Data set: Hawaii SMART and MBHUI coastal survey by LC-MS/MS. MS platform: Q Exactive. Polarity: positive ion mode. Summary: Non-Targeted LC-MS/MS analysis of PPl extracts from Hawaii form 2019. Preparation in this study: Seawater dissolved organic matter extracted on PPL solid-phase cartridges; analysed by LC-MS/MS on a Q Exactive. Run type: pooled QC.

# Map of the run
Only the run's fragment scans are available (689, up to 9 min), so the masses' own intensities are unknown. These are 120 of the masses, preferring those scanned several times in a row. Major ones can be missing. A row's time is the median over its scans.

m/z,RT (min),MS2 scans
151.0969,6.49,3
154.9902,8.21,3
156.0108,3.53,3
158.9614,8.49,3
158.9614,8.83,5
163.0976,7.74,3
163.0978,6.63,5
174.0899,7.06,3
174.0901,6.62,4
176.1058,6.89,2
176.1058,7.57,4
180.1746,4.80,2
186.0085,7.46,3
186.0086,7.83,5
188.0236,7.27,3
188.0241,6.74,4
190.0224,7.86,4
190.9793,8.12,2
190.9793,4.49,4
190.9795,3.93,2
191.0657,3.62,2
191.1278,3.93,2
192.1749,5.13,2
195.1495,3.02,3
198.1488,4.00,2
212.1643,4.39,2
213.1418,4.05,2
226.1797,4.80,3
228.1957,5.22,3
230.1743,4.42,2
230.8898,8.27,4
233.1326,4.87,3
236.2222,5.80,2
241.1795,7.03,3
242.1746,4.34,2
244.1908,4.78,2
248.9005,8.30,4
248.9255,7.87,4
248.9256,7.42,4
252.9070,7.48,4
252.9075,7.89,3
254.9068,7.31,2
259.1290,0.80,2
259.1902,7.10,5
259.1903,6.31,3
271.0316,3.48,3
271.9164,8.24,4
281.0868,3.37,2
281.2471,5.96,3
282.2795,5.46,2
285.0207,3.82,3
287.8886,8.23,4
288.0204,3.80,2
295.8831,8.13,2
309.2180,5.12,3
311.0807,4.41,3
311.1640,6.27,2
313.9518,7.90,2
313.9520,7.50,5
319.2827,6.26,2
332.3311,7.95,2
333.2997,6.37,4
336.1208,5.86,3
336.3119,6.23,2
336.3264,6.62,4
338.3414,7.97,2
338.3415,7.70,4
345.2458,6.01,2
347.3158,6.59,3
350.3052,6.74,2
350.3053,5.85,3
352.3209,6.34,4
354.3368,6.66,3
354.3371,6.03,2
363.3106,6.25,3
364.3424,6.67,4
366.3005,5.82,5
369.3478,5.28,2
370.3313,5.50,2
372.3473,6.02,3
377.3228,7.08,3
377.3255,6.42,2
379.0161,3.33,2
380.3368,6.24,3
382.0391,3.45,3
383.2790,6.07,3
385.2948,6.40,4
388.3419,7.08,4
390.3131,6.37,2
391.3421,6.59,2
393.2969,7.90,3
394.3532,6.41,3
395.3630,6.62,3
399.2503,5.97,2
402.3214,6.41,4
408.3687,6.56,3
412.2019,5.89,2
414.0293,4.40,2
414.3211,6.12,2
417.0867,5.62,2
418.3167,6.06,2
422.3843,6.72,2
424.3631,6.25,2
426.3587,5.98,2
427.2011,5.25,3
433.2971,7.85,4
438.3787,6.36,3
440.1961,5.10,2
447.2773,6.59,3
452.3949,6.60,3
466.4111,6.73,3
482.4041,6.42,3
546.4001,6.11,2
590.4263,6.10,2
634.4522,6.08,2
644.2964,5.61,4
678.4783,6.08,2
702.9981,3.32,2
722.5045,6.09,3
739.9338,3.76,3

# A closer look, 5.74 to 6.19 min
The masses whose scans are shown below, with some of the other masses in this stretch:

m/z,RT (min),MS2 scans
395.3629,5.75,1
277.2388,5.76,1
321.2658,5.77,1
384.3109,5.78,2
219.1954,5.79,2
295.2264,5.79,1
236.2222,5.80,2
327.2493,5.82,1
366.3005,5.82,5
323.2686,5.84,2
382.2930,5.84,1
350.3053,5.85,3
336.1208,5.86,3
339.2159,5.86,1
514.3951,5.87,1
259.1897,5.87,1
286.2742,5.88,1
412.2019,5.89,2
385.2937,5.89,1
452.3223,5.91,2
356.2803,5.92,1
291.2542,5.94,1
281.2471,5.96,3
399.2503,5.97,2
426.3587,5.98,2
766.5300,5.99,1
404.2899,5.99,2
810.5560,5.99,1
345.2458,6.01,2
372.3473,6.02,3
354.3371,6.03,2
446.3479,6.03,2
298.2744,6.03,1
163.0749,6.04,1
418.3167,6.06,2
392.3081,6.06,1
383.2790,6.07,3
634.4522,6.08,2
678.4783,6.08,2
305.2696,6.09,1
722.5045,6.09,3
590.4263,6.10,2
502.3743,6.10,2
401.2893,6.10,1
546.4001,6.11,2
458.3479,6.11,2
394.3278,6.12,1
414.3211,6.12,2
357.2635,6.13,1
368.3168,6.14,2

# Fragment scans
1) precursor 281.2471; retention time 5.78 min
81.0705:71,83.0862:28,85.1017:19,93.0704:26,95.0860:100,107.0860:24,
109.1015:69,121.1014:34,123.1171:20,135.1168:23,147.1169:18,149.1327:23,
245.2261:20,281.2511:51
Level 3: C18H32O2 | [M+H]+ | FA 18:2 or isomer. (fatty acid).
Fragment ions:
- 281.2511 precursor
- 245.2261 C18H29+ (loss of 2 H2O)
- 149.1327 C11H17+
- 147.1169 C11H15+
- 135.1168 C10H15+
- 123.1171 C9H15+
- 121.1014 C9H13+
- 109.1015 C8H13+
- 107.0860 C8H11+
- 95.0860 C7H11+
- 93.0704 C7H9+
- 83.0862 C6H11+
- 81.0705 C6H9+

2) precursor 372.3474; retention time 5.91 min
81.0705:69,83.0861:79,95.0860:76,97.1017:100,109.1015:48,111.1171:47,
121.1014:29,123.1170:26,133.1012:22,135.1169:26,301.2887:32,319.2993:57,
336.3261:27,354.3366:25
Composition C22H46NO3+; not identified further. Estimated probability 1.00.
Fragment ions:
- 354.3366 C22H44NO2+ (loss of H2O)
- 336.3261 C22H42NO+ (loss of 2 H2O)
- 135.1169 C10H15+
- 133.1012 C10H13+
- 123.1170 C9H15+
- 121.1014 C9H13+
- 111.1171 C8H15+
- 109.1015 C8H13+
- 97.1017 C7H13+
- 95.0860 C7H11+
- 83.0861 C6H11+
- 81.0705 C6H9+

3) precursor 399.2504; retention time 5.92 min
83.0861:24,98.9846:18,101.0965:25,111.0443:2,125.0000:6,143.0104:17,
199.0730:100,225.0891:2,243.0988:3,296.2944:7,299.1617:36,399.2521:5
Putatively Tri(butoxyethyl)phosphate (C18H39O7P, [M+H]+): CCCCOCCOP(=O)(OCCOCCCC)OCCOCCCC.
Fragment ions:
- 399.2521 precursor
- 299.1617 C12H28O6P+ from *OP(=O)(OCCOCCCC)OCCOCCCC
- 225.0891 C8H18O5P+
- 199.0730 C6H16O5P+
- 143.0104 C2H8O5P+
- 125.0000 C2H6O4P+
- 101.0965 C6H13O+ from *CCOCCCC
- 98.9846 H4O4P+
- 83.0861 C6H11+

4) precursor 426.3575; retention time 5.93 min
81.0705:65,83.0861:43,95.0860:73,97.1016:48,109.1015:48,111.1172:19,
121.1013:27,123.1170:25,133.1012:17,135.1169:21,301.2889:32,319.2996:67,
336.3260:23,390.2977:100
Composition C25H48NO4+; not identified further. Estimated probability 0.99.
Fragment ions:
- 336.3260 C22H42NO+ (loss of C3H6O3)
- 319.2996 C22H39O+
- 301.2889 C22H37+
- 135.1169 C10H15+
- 133.1012 C10H13+
- 123.1170 C9H15+
- 121.1013 C9H13+
- 111.1172 C8H15+
- 109.1015 C8H13+
- 97.1016 C7H13+
- 95.0860 C7H11+
- 83.0861 C6H11+
- 81.0705 C6H9+

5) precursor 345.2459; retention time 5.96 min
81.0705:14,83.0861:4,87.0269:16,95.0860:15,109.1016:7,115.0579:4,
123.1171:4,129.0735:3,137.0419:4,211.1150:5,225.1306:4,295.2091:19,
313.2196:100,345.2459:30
Neutral losses: CH4O to 313.2196. Tentative formulas, best first: C19H37O3S+ 0.80. Assuming C19H37O3S+: fragments: 313.2196 C18H33O2S+, 295.2091 C18H31OS+, 109.1016 C8H13+, 95.0860 C7H11+, 87.0269 C4H7S+, 83.0861 C6H11+, 81.0705 C6H9+. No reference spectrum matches.

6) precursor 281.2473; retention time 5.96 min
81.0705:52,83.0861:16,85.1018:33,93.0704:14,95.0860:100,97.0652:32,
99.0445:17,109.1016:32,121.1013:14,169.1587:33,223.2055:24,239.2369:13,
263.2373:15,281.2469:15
Composition C18H33O2+; not identified further. Estimated probability 1.00. Class: Fatty Acyls.
Fragment ions:
- 281.2469 precursor
- 263.2373 C18H31O+ (loss of H2O)
- 239.2369 C16H31O+ (loss of C2H2O)
- 223.2055 C15H27O+ (loss of C3H6O)
- 169.1587 C11H21O+
- 121.1013 C9H13+
- 109.1016 C8H13+
- 99.0445 C5H7O2+
- 97.0652 C6H9O+
- 95.0860 C7H11+
- 93.0704 C7H9+
- 85.1018 C6H13+
- 83.0861 C6H11+
- 81.0705 C6H9+

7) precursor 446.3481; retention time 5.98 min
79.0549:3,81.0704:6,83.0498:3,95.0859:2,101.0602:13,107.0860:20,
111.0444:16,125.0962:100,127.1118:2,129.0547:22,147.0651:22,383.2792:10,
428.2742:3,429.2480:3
Ion C24H48NO6+, likely [M+NH4]+ of C24H44O6; structure open. Estimated probability 0.76. Class: Fatty Acyls.
Fragment ions:
- 383.2792 C22H39O5+
- 147.0651 C6H11O4+
- 129.0547 C6H9O3+
- 125.0962 C8H13O+
- 111.0444 C6H7O2+
- 107.0860 C8H11+
- 101.0602 C5H9O2+
- 81.0704 C6H9+

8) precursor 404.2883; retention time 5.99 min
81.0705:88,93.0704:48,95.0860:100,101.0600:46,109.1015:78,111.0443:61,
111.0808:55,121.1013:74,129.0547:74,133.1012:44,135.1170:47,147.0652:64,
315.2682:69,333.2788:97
By mass alone: 135.1170 C10H15+, 133.1012 C10H13+, 129.0547 C6H9O3+, 121.1013 C9H13+, 111.0808 C7H11O+, 111.0443 C6H7O2+, 109.1015 C8H13+, 101.0600 C5H9O2+, 95.0860 C7H11+, 93.0704 C7H9+, 81.0705 C6H9+. No formula scored well. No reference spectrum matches.

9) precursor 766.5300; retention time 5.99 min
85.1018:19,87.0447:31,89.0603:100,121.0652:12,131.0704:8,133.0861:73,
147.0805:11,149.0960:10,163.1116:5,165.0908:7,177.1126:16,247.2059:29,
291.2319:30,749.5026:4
Tentatively CCCCCCCCCc1ccc(OCCOCCOCCOCCOCCOCCOCCOCCOCCOCCOCCOCCO)cc1 or a related isomer (C39H72O13, [M+NH4]+). Estimated probability 0.52.
Fragment ions:
- 291.2319 C19H31O2+
- 247.2059 C17H27O+
- 177.1126 C8H17O4+
- 165.0908 C10H13O2+
- 163.1116 C11H15O+
- 149.0960 C10H13O+
- 147.0805 C10H11O+
- 133.0861 C6H13O3+
- 131.0704 C6H11O3+
- 121.0652 C8H9O+
- 89.0603 C4H9O2+
- 87.0447 C4H7O2+
- 85.1018 C6H13+
Structure candidates for C39H72O13 [M+NH4]+, most likely first:
- CCCCCCCCCc1ccc(OCCOCCOCCOCCOCCOCCOCCOCCOCCOCCOCCOCCO)cc1 0.33
- CCCCCCC(C)(C)c1ccc(OCCOCCOCCOCCOCCOCCOCCOCCOCCOCCOCCOCCO)cc1 0.04
- not listed 0.63

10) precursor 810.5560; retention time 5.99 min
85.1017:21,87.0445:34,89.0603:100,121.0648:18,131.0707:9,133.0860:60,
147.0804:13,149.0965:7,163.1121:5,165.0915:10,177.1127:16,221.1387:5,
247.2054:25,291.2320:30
Tentatively CCCCCCCCCc1ccc(OCCOCCOCCOCCOCCOCCOCCOCCOCCOCCOCCOCCOCCO)cc1 or a related isomer (C41H76O14, [M+NH4]+). Estimated probability 0.52.
Fragment ions:
- 291.2320 C19H31O2+
- 247.2054 C17H27O+
- 221.1387 C10H21O5+
- 177.1127 C8H17O4+
- 165.0915 C10H13O2+
- 163.1121 C11H15O+
- 149.0965 C10H13O+
- 147.0804 C10H11O+
- 133.0860 C6H13O3+
- 131.0707 C6H11O3+
- 121.0648 C8H9O+
- 89.0603 C4H9O2+
- 87.0445 C4H7O2+
- 85.1017 C6H13+
Structure candidates for C41H76O14 [M+NH4]+, most likely first:
- CCCCCCCCCc1ccc(OCCOCCOCCOCCOCCOCCOCCOCCOCCOCCOCCOCCOCCO)cc1 0.23
- CCCCCCC(C)(C)c1ccc(OCCOCCOCCOCCOCCOCCOCCOCCOCCOCCOCCOCCOCCO)cc1 0.05
- CCC(C)CCC(CC)c1ccc(OCCOCCOCCOCCOCCOCCOCCOCCOCCOCCOCCOCCOCCO)cc1 0.05
- CCCCCC(C)(CC)c1ccc(OCCOCCOCCOCCOCCOCCOCCOCCOCCOCCOCCOCCOCCO)cc1 0.03
- not listed 0.64

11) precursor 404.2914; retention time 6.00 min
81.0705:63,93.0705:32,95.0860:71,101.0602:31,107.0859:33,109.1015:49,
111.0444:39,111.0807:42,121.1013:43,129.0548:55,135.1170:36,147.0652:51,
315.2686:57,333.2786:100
By mass alone: 135.1170 C10H15+, 129.0548 C6H9O3+, 121.1013 C9H13+, 111.0807 C7H11O+, 111.0444 C6H7O2+, 109.1015 C8H13+, 107.0859 C8H11+, 101.0602 C5H9O2+, 95.0860 C7H11+, 93.0705 C7H9+, 81.0705 C6H9+. No formula scored well. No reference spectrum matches.

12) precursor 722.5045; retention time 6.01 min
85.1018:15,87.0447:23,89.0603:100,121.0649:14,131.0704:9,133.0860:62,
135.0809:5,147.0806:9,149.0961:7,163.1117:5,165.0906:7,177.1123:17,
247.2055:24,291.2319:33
Tentatively CCCCCCCCCc1ccc(OCCOCCOCCOCCOCCOCCOCCOCCOCCOCCOCCO)cc1 or a related isomer (C37H68O12, [M+NH4]+). Estimated probability 0.52.
Fragment ions:
- 291.2319 C19H31O2+
- 247.2055 C17H27O+
- 177.1123 C8H17O4+
- 165.0906 C10H13O2+
- 163.1117 C11H15O+
- 149.0961 C10H13O+
- 147.0806 C10H11O+
- 135.0809 C9H11O+
- 133.0860 C6H13O3+
- 131.0704 C6H11O3+
- 121.0649 C8H9O+
- 89.0603 C4H9O2+
- 87.0447 C4H7O2+
- 85.1018 C6H13+
Structure candidates for C37H68O12 [M+NH4]+, most likely first:
- CCCCCCCCCc1ccc(OCCOCCOCCOCCOCCOCCOCCOCCOCCOCCOCCO)cc1 0.37
- CCCCCCC(C)(C)c1ccc(OCCOCCOCCOCCOCCOCCOCCOCCOCCOCCOCCO)cc1 0.11
- CCC(C)CCC(CC)c1ccc(OCCOCCOCCOCCOCCOCCOCCOCCOCCOCCOCCO)cc1 0.06
- not listed 0.46

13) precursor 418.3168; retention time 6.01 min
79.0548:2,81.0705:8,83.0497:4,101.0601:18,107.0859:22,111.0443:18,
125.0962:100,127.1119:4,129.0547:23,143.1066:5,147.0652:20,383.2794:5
Ion C22H44NO6+, likely [M+NH4]+ of C22H40O6; structure open. Estimated probability 0.87. Class: Fatty Acyls.
Fragment ions:
- 383.2794 C22H39O5+ (loss of H2O + NH3)
- 147.0652 C6H11O4+
- 143.1066 C8H15O2+
- 129.0547 C6H9O3+
- 125.0962 C8H13O+
- 111.0443 C6H7O2+
- 107.0859 C8H11+
- 101.0601 C5H9O2+
- 83.0497 C5H7O+
- 81.0705 C6H9+

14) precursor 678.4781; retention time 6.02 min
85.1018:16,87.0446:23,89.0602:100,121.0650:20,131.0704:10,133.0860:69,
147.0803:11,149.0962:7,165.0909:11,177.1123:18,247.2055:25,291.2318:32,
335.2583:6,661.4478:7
Tentatively CCCCCCCCCc1ccc(OCCOCCOCCOCCOCCOCCOCCOCCOCCOCCO)cc1 or a related isomer (C35H64O11, [M+NH4]+). Estimated probability 0.52. Class: Phenol ethers.
Fragment ions:
- 335.2583 C21H35O3+
- 291.2318 C19H31O2+
- 247.2055 C17H27O+
- 177.1123 C8H17O4+
- 165.0909 C10H13O2+
- 149.0962 C10H13O+
- 147.0803 C10H11O+
- 133.0860 C6H13O3+
- 131.0704 C6H11O3+
- 121.0650 C8H9O+
- 89.0602 C4H9O2+
- 87.0446 C4H7O2+
- 85.1018 C6H13+
Structure candidates for C35H64O11 [M+NH4]+, most likely first:
- CCCCCCCCCc1ccc(OCCOCCOCCOCCOCCOCCOCCOCCOCCOCCO)cc1 0.18
- CCCCCCC(C)(C)c1ccc(OCCOCCOCCOCCOCCOCCOCCOCCOCCOCCO)cc1 0.14
- CC(C)CC(C)CC(C)c1ccc(OCCOCCOCCOCCOCCOCCOCCOCCOCCOCCO)cc1 0.06
- not listed 0.62

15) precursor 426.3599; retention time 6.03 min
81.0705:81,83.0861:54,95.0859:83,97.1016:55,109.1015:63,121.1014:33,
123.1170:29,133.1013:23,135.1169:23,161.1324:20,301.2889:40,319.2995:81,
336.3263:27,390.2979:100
By mass alone: 161.1324 C12H17+, 135.1169 C10H15+, 133.1013 C10H13+, 123.1170 C9H15+, 121.1014 C9H13+, 109.1015 C8H13+, 97.1016 C7H13+, 95.0859 C7H11+, 83.0861 C6H11+, 81.0705 C6H9+. No formula scored well. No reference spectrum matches.

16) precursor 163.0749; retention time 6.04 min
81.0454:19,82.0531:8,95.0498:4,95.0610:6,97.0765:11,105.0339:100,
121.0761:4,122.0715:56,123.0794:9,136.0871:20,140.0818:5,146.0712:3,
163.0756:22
Composition C10H11O2+; not identified further.

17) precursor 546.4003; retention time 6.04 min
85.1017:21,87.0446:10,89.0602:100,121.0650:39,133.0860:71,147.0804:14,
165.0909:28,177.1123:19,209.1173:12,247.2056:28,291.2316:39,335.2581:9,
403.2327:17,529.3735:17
Tentatively CCCCCCCCCc1ccc(OCCOCCOCCOCCOCCOCCOCCO)cc1 or a related isomer (C29H52O8, [M+NH4]+). Estimated probability 0.52. Class: Benzene and substituted derivatives.
Fragment ions:
- 529.3735 C29H53O8+ (loss of NH3)
- 403.2327 C20H35O8+
- 247.2056 C17H27O+
- 209.1173 C12H17O3+
- 165.0909 C10H13O2+
- 147.0804 C10H11O+
- 121.0650 C8H9O+
- 87.0446 C4H7O2+
- 85.1017 C6H13+
Structure candidates for C29H52O8 [M+NH4]+, most likely first:
- CCCCCCCCCc1ccc(OCCOCCOCCOCCOCCOCCOCCO)cc1 0.22
- CCCCCCC(C)(C)c1ccc(OCCOCCOCCOCCOCCOCCOCCO)cc1 0.18
- not listed 0.60

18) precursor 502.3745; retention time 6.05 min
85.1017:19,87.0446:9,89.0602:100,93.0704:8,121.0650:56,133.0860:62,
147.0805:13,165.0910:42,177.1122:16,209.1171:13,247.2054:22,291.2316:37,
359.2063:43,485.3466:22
Ion C27H52NO7+, likely [M+NH4]+ of C27H48O7; structure open. Estimated probability 1.00. Class: Benzene and substituted derivatives.
Fragment ions:
- 247.2054 C17H27O+
- 209.1171 C12H17O3+
- 165.0910 C10H13O2+
- 147.0805 C10H11O+
- 121.0650 C8H9O+
- 93.0704 C7H9+
- 87.0446 C4H7O2+
- 85.1017 C6H13+
Structure candidates for C27H48O7 [M+NH4]+, most likely first:
- CCCCCCC(C)(C)c1ccc(OCCOCCOCCOCCOCCOCCO)cc1 0.21
- CCCCCCCCCc1ccc(OCCOCCOCCOCCOCCOCCO)cc1 0.14
- not listed 0.65

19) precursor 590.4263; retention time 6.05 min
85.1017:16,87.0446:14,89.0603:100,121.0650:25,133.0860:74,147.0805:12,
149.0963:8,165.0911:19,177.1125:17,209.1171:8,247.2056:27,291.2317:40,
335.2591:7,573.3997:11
Tentatively CCCCCCCCCc1ccc(OCCOCCOCCOCCOCCOCCOCCOCCO)cc1 or a related isomer (C31H56O9, [M+NH4]+). Estimated probability 0.52. Class: Phenol ethers.
Fragment ions:
- 573.3997 C31H57O9+ (loss of NH3)
- 291.2317 C19H31O2+
- 247.2056 C17H27O+
- 209.1171 C12H17O3+
- 165.0911 C10H13O2+
- 149.0963 C10H13O+
- 147.0805 C10H11O+
- 121.0650 C8H9O+
- 87.0446 C4H7O2+
- 85.1017 C6H13+
Structure candidates for C31H56O9 [M+NH4]+, most likely first:
- CCCCCCCCCc1ccc(OCCOCCOCCOCCOCCOCCOCCOCCO)cc1 0.30
- CCCCCCC(C)(C)c1ccc(OCCOCCOCCOCCOCCOCCOCCOCCO)cc1 0.20
- not listed 0.50

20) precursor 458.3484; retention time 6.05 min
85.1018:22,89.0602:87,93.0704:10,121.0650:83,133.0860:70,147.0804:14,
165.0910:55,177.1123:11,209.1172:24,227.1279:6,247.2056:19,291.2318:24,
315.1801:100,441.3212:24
Ion C25H48NO6+, likely [M+NH4]+ of C25H44O6; structure open. Estimated probability 1.00.
Fragment ions:
- 441.3212 C25H45O6+ (loss of NH3)
- 315.1801 C16H27O6+
- 247.2056 C17H27O+
- 227.1279 C12H19O4+
- 209.1172 C12H17O3+
- 165.0910 C10H13O2+
- 147.0804 C10H11O+
- 121.0650 C8H9O+
- 93.0704 C7H9+
- 85.1018 C6H13+
Structure candidates for C25H44O6 [M+NH4]+, most likely first:
- CCCCCCC(C)(C)c1ccc(OCCOCCOCCOCCOCCO)cc1 0.28
- CCCCCCCCCc1ccc(OCCOCCOCCOCCOCCO)cc1 0.14
- not listed 0.58

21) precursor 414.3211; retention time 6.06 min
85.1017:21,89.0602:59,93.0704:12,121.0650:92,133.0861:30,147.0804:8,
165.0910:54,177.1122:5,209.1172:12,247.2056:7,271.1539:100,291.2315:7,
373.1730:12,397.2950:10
Ion C23H44NO5+, likely [M+NH4]+ of C23H40O5; structure open. Estimated probability 1.00.
Fragment ions:
- 397.2950 C23H41O5+ (loss of NH3)
- 271.1539 C14H23O5+
- 209.1172 C12H17O3+
- 165.0910 C10H13O2+
- 147.0804 C10H11O+
- 121.0650 C8H9O+
- 93.0704 C7H9+
- 85.1017 C6H13+

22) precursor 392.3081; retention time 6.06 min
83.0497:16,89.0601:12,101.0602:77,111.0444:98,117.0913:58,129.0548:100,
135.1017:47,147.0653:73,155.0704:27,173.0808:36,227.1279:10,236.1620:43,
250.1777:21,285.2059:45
By mass alone: 155.0704 C8H11O3+, 135.1017 C6H15O3+, 129.0548 C6H9O3+, 117.0913 C6H13O2+, 111.0444 C6H7O2+, 101.0602 C5H9O2+, 89.0601 C4H9O2+, 83.0497 C5H7O+. No formula scored well. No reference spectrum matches.

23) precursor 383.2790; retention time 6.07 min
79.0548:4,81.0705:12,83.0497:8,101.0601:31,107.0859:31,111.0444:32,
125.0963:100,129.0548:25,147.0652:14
Elutes with scan 13, and together they fit one molecule, C22H40O6, as [M+NH4]+ there and [M+H-H2O]+ here. That would make the ion C22H39O5+.
Fragment ions:
- 147.0652 C6H11O4+
- 129.0548 C6H9O3+
- 125.0963 C8H13O+
- 111.0444 C6H7O2+
- 107.0859 C8H11+
- 101.0601 C5H9O2+
- 83.0497 C5H7O+
- 81.0705 C6H9+

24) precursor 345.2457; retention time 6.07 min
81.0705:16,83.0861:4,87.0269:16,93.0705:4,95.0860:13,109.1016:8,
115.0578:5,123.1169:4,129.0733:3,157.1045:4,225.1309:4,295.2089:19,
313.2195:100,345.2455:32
Neutral losses: CH4O to 313.2195. By mass alone: 109.1016 C8H13+, 95.0860 C7H11+, 81.0705 C6H9+. No formula scored well. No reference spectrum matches.

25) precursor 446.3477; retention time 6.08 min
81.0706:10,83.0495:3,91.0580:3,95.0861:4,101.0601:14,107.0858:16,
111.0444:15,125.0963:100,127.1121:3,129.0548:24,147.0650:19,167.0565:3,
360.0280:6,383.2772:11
Ion C24H48NO6+, likely [M+NH4]+ of C24H44O6; structure open. Estimated probability 0.76. Class: Fatty Acyls.
Fragment ions:
- 147.0650 C6H11O4+
- 129.0548 C6H9O3+
- 125.0963 C8H13O+
- 111.0444 C6H7O2+
- 107.0858 C8H11+
- 101.0601 C5H9O2+
- 95.0861 C7H11+
- 81.0706 C6H9+

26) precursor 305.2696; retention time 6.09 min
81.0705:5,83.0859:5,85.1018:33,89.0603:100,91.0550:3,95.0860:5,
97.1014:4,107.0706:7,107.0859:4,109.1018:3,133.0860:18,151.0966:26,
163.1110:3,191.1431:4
Tentatively 2-[2-(2-undecoxyethoxy)ethoxy]ethanol, CCCCCCCCCCCOCCOCCOCCO or a related isomer (C17H36O4, [M+H]+). Estimated probability 0.70.
Fragment ions:
- 151.0966 C6H15O4+
- 107.0859 C8H11+
- 107.0706 C4H11O3+
- 95.0860 C7H11+
- 85.1018 C6H13+
- 83.0859 C6H11+
- 81.0705 C6H9+

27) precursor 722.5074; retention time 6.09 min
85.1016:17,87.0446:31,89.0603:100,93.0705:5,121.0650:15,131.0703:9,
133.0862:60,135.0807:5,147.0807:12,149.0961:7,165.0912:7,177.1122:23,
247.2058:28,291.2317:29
Tentatively CCCCCCCCCc1ccc(OCCOCCOCCOCCOCCOCCOCCOCCOCCOCCOCCO)cc1 or a related isomer (C37H68O12, [M+NH4]+). Estimated probability 0.52. Class: Phenol ethers.
Fragment ions:
- 291.2317 C19H31O2+
- 247.2058 C17H27O+
- 177.1122 C8H17O4+
- 165.0912 C10H13O2+
- 149.0961 C10H13O+
- 147.0807 C10H11O+
- 135.0807 C9H11O+
- 133.0862 C6H13O3+
- 131.0703 C6H11O3+
- 121.0650 C8H9O+
- 93.0705 C7H9+
- 89.0603 C4H9O2+
- 87.0446 C4H7O2+
- 85.1016 C6H13+
Structure candidates for C37H68O12 [M+NH4]+, most likely first:
- CCCCCCCCCc1ccc(OCCOCCOCCOCCOCCOCCOCCOCCOCCOCCOCCO)cc1 0.37
- CCCCCCC(C)(C)c1ccc(OCCOCCOCCOCCOCCOCCOCCOCCOCCOCCOCCO)cc1 0.11
- CCC(C)CCC(CC)c1ccc(OCCOCCOCCOCCOCCOCCOCCOCCOCCOCCOCCO)cc1 0.06
- not listed 0.46

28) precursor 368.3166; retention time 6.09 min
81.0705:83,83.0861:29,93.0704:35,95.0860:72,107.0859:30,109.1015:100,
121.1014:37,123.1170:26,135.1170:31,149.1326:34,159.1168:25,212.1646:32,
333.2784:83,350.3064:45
A weak lead: FA 20:1 amide of glycine, C22H41NO3, [M+H]+. Estimated probability 0.53.
Fragment ions:
- 350.3064 C22H40NO2+ (loss of H2O)
- 212.1646 C12H22NO2+
- 159.1168 C12H15+
- 149.1326 C11H17+
- 135.1170 C10H15+
- 123.1170 C9H15+
- 121.1014 C9H13+
- 109.1015 C8H13+
- 107.0859 C8H11+
- 95.0860 C7H11+
- 93.0704 C7H9+
- 83.0861 C6H11+
- 81.0705 C6H9+

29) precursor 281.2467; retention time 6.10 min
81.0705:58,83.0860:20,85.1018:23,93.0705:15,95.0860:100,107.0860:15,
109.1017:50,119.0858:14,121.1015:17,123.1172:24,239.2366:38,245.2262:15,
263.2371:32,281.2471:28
Composition C18H33O2+; not identified further. Estimated probability 1.00.
Fragment ions:
- 281.2471 precursor
- 263.2371 C18H31O+ (loss of H2O)
- 245.2262 C18H29+ (loss of 2 H2O)
- 123.1172 C9H15+
- 121.1015 C9H13+
- 119.0858 C9H11+
- 109.1017 C8H13+
- 107.0860 C8H11+
- 95.0860 C7H11+
- 93.0705 C7H9+
- 85.1018 C6H13+
- 83.0860 C6H11+
- 81.0705 C6H9+

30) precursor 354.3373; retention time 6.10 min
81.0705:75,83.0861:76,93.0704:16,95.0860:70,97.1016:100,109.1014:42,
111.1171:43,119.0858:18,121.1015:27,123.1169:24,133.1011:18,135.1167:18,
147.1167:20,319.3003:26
Composition C22H44NO2+; not identified further. Estimated probability 0.96.
Fragment ions:
- 319.3003 C22H39O+ (loss of H2O + NH3)
- 147.1167 C11H15+
- 135.1167 C10H15+
- 133.1011 C10H13+
- 123.1169 C9H15+
- 121.1015 C9H13+
- 119.0858 C9H11+
- 111.1171 C8H15+
- 109.1014 C8H13+
- 97.1016 C7H13+
- 95.0860 C7H11+
- 93.0704 C7H9+
- 83.0861 C6H11+
- 81.0705 C6H9+

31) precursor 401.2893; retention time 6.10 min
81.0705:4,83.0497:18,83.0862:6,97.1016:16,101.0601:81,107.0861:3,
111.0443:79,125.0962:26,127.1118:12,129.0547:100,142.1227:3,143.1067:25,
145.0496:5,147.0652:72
Comes out with scan 13, and the two masses fit one molecule, C22H40O6, as [M+NH4]+ there and [M+H]+ here. The ion is then C22H41O6+.
Fragment ions:
- 147.0652 C6H11O4+
- 145.0496 C6H9O4+
- 143.1067 C8H15O2+
- 129.0547 C6H9O3+
- 127.1118 C8H15O+
- 125.0962 C8H13O+
- 111.0443 C6H7O2+
- 101.0601 C5H9O2+
- 97.1016 C7H13+
- 83.0862 C6H11+
- 83.0497 C5H7O+

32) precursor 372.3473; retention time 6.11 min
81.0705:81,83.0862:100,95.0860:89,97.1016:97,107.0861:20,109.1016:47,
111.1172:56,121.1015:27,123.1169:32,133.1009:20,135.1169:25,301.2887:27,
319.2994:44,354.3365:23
Composition C22H46NO3+; not identified further. Estimated probability 1.00.
Fragment ions:
- 135.1169 C10H15+
- 133.1009 C10H13+
- 123.1169 C9H15+
- 121.1015 C9H13+
- 111.1172 C8H15+
- 109.1016 C8H13+
- 107.0861 C8H11+
- 97.1016 C7H13+
- 95.0860 C7H11+
- 83.0862 C6H11+
- 81.0705 C6H9+

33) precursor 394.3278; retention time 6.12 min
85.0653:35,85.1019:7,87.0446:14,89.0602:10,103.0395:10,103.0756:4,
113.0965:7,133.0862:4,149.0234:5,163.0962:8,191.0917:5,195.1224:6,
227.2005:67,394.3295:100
Ion formula probably C22H45NNaO3+. This ion alone may not settle the call. Estimated probability 0.81.
Fragment ions:
- 394.3295 precursor
- 227.2005 C14H27O2+
- 113.0965 C7H13O+
- 103.0756 C5H11O2+
- 103.0395 C4H7O3+
- 87.0446 C4H7O2+
- 85.1019 C6H13+
- 85.0653 C5H9O+

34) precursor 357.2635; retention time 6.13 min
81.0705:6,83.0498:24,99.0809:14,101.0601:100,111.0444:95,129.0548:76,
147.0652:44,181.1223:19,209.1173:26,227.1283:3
Ion C20H37O5+, likely [M+H]+ of C20H36O5; structure open. Estimated probability 0.85.
Fragment ions:
- 181.1223 C11H17O2+
- 147.0652 C6H11O4+
- 129.0548 C6H9O3+
- 111.0444 C6H7O2+
- 101.0601 C5H9O2+
- 99.0809 C6H11O+
- 83.0498 C5H7O+
- 81.0705 C6H9+

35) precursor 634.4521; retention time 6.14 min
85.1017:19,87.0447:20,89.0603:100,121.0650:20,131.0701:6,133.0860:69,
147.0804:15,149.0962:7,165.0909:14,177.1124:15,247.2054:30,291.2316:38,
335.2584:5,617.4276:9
Nonoxynol-9, C33H60O10, [M+NH4]+, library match (level 2). SMILES CCCCCCCCCc1ccc(OCCOCCOCCOCCOCCOCCOCCOCCOCCO)cc1.
Fragment ions:
- 617.4276 C33H61O10+ (loss of NH3)
- 335.2584 C21H35O3+ from *CCOCCOCCOc1ccc(CCCCCCCCC)cc1
- 247.2054 C17H27O+ from *CCOc1ccc(CCCCCCCCC)cc1
- 177.1124 C8H17O4+ from *CCOCCOCCOCCO
- 165.0909 C10H13O2+
- 149.0962 C10H13O+
- 147.0804 C10H11O+
- 133.0860 C6H13O3+ from *CCOCCOCCO
- 131.0701 C6H11O3+
- 121.0650 C8H9O+
- 89.0603 C4H9O2+ from *CCOCCO
- 87.0447 C4H7O2+
- 85.1017 C6H13+ from *CCCCCC

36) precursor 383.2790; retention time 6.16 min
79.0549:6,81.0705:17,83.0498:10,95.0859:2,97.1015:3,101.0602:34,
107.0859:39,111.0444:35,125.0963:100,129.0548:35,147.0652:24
Appears at about the same time as scan 13, and together they fit one molecule, C22H40O6, as [M+NH4]+ there and [M+H-H2O]+ here. That would make the ion C22H39O5+.
Fragment ions:
- 147.0652 C6H11O4+
- 129.0548 C6H9O3+
- 125.0963 C8H13O+
- 111.0444 C6H7O2+
- 107.0859 C8H11+
- 101.0602 C5H9O2+
- 83.0498 C5H7O+
- 81.0705 C6H9+
- 79.0549 C6H7+

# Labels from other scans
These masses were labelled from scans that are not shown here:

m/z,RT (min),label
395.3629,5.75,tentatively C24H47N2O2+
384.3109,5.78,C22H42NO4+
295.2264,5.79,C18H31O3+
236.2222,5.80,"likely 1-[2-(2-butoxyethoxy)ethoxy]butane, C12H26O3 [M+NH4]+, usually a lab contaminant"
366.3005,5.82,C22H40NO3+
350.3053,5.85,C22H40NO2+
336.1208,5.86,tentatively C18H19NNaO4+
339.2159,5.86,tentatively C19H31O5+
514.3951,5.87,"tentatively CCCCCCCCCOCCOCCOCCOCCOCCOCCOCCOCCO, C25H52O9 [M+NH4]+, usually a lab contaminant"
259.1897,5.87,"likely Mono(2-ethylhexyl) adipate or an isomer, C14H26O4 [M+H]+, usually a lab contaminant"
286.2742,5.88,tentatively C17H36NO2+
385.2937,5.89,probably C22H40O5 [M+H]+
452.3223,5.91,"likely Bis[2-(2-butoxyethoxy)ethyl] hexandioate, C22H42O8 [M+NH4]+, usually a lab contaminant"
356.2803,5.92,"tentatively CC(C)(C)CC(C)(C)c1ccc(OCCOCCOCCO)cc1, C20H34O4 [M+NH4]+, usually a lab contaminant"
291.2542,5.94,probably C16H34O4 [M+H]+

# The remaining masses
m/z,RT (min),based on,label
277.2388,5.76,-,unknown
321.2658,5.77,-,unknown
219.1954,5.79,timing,"probably [M+H]+ of the molecule that gives 236.2222 (likely 1-[2-(2-butoxyethoxy)ethoxy]butane), usually a lab contaminant"
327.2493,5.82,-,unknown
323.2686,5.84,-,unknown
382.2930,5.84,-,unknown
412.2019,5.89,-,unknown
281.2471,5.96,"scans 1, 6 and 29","tentatively FA 18:2 or an isomer, C18H32O2 [M+H]+"
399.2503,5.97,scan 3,"putatively Tri(butoxyethyl)phosphate, C18H39O7P [M+H]+, usually a lab contaminant"
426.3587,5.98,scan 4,C25H48NO4+
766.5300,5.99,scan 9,"tentatively CCCCCCCCCc1ccc(OCCOCCOCCOCCOCCOCCOCCOCCOCCOCCOCCOCCO)cc1 or an isomer, C39H72O13 [M+NH4]+, usually a lab contaminant"
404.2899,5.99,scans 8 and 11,unknown
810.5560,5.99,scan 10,"tentatively CCCCCCCCCc1ccc(OCCOCCOCCOCCOCCOCCOCCOCCOCCOCCOCCOCCOCCO)cc1 or an isomer, C41H76O14 [M+NH4]+, usually a lab contaminant"
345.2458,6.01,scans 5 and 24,unknown
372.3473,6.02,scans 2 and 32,C22H46NO3+
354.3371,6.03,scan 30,C22H44NO2+
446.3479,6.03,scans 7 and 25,probably C24H44O6 [M+NH4]+
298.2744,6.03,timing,probably [M+NH4]+ of the molecule that gives 281.2471 (tentatively FA 18:2 or an isomer)
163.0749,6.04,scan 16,probably C10H11O2+
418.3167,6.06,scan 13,probably C22H40O6 [M+NH4]+
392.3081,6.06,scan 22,unknown
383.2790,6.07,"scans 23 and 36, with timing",probably [M+H-H2O]+ of the molecule that gives 418.3167 (C22H40O6)
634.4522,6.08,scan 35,"putatively Nonoxynol-9, C33H60O10 [M+NH4]+, usually a lab contaminant"
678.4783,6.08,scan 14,"tentatively CCCCCCCCCc1ccc(OCCOCCOCCOCCOCCOCCOCCOCCOCCOCCO)cc1 or an isomer, C35H64O11 [M+NH4]+, usually a lab contaminant"
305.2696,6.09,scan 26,"tentatively 2-[2-(2-undecoxyethoxy)ethoxy]ethanol or an isomer, C17H36O4 [M+H]+, usually a lab contaminant"
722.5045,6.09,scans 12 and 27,"tentatively CCCCCCCCCc1ccc(OCCOCCOCCOCCOCCOCCOCCOCCOCCOCCOCCO)cc1 or an isomer, C37H68O12 [M+NH4]+, usually a lab contaminant"
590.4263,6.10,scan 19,"tentatively CCCCCCCCCc1ccc(OCCOCCOCCOCCOCCOCCOCCOCCO)cc1 or an isomer, C31H56O9 [M+NH4]+, usually a lab contaminant"
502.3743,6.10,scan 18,"probably C27H48O7 [M+NH4]+, in a PEG-type series, so probably a contaminant"
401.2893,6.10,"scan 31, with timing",probably [M+H]+ of the molecule that gives 418.3167 (C22H40O6)
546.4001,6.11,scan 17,"tentatively CCCCCCCCCc1ccc(OCCOCCOCCOCCOCCOCCOCCO)cc1 or an isomer, C29H52O8 [M+NH4]+, usually a lab contaminant"
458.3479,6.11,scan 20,"probably C25H44O6 [M+NH4]+, in a PEG-type series, so probably a contaminant"
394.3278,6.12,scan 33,tentatively C22H45NNaO3+
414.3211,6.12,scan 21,"probably C23H40O5 [M+NH4]+, in a PEG-type series, so probably a contaminant"
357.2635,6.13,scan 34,probably C20H36O5 [M+H]+
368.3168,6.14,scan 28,"tentatively FA 20:1 amide of glycine, C22H41NO3 [M+H]+"

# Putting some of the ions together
- At 5.80 min, 2 masses probably come from one molecule, likely 1-[2-(2-butoxyethoxy)ethoxy]butane (C12H26O3), usually a lab contaminant: 236.2222 [M+NH4]+ and 219.1954 [M+H]+.
- At 5.96 min, 2 masses probably come from one molecule, tentatively FA 18:2 or an isomer (C18H32O2): 281.2471 [M+H]+ and 298.2744 [M+NH4]+.
- At 6.06 min, 3 masses probably come from one molecule, C22H40O6: 418.3167 [M+NH4]+, 401.2893 [M+H]+ and 383.2790 [M+H-H2O]+.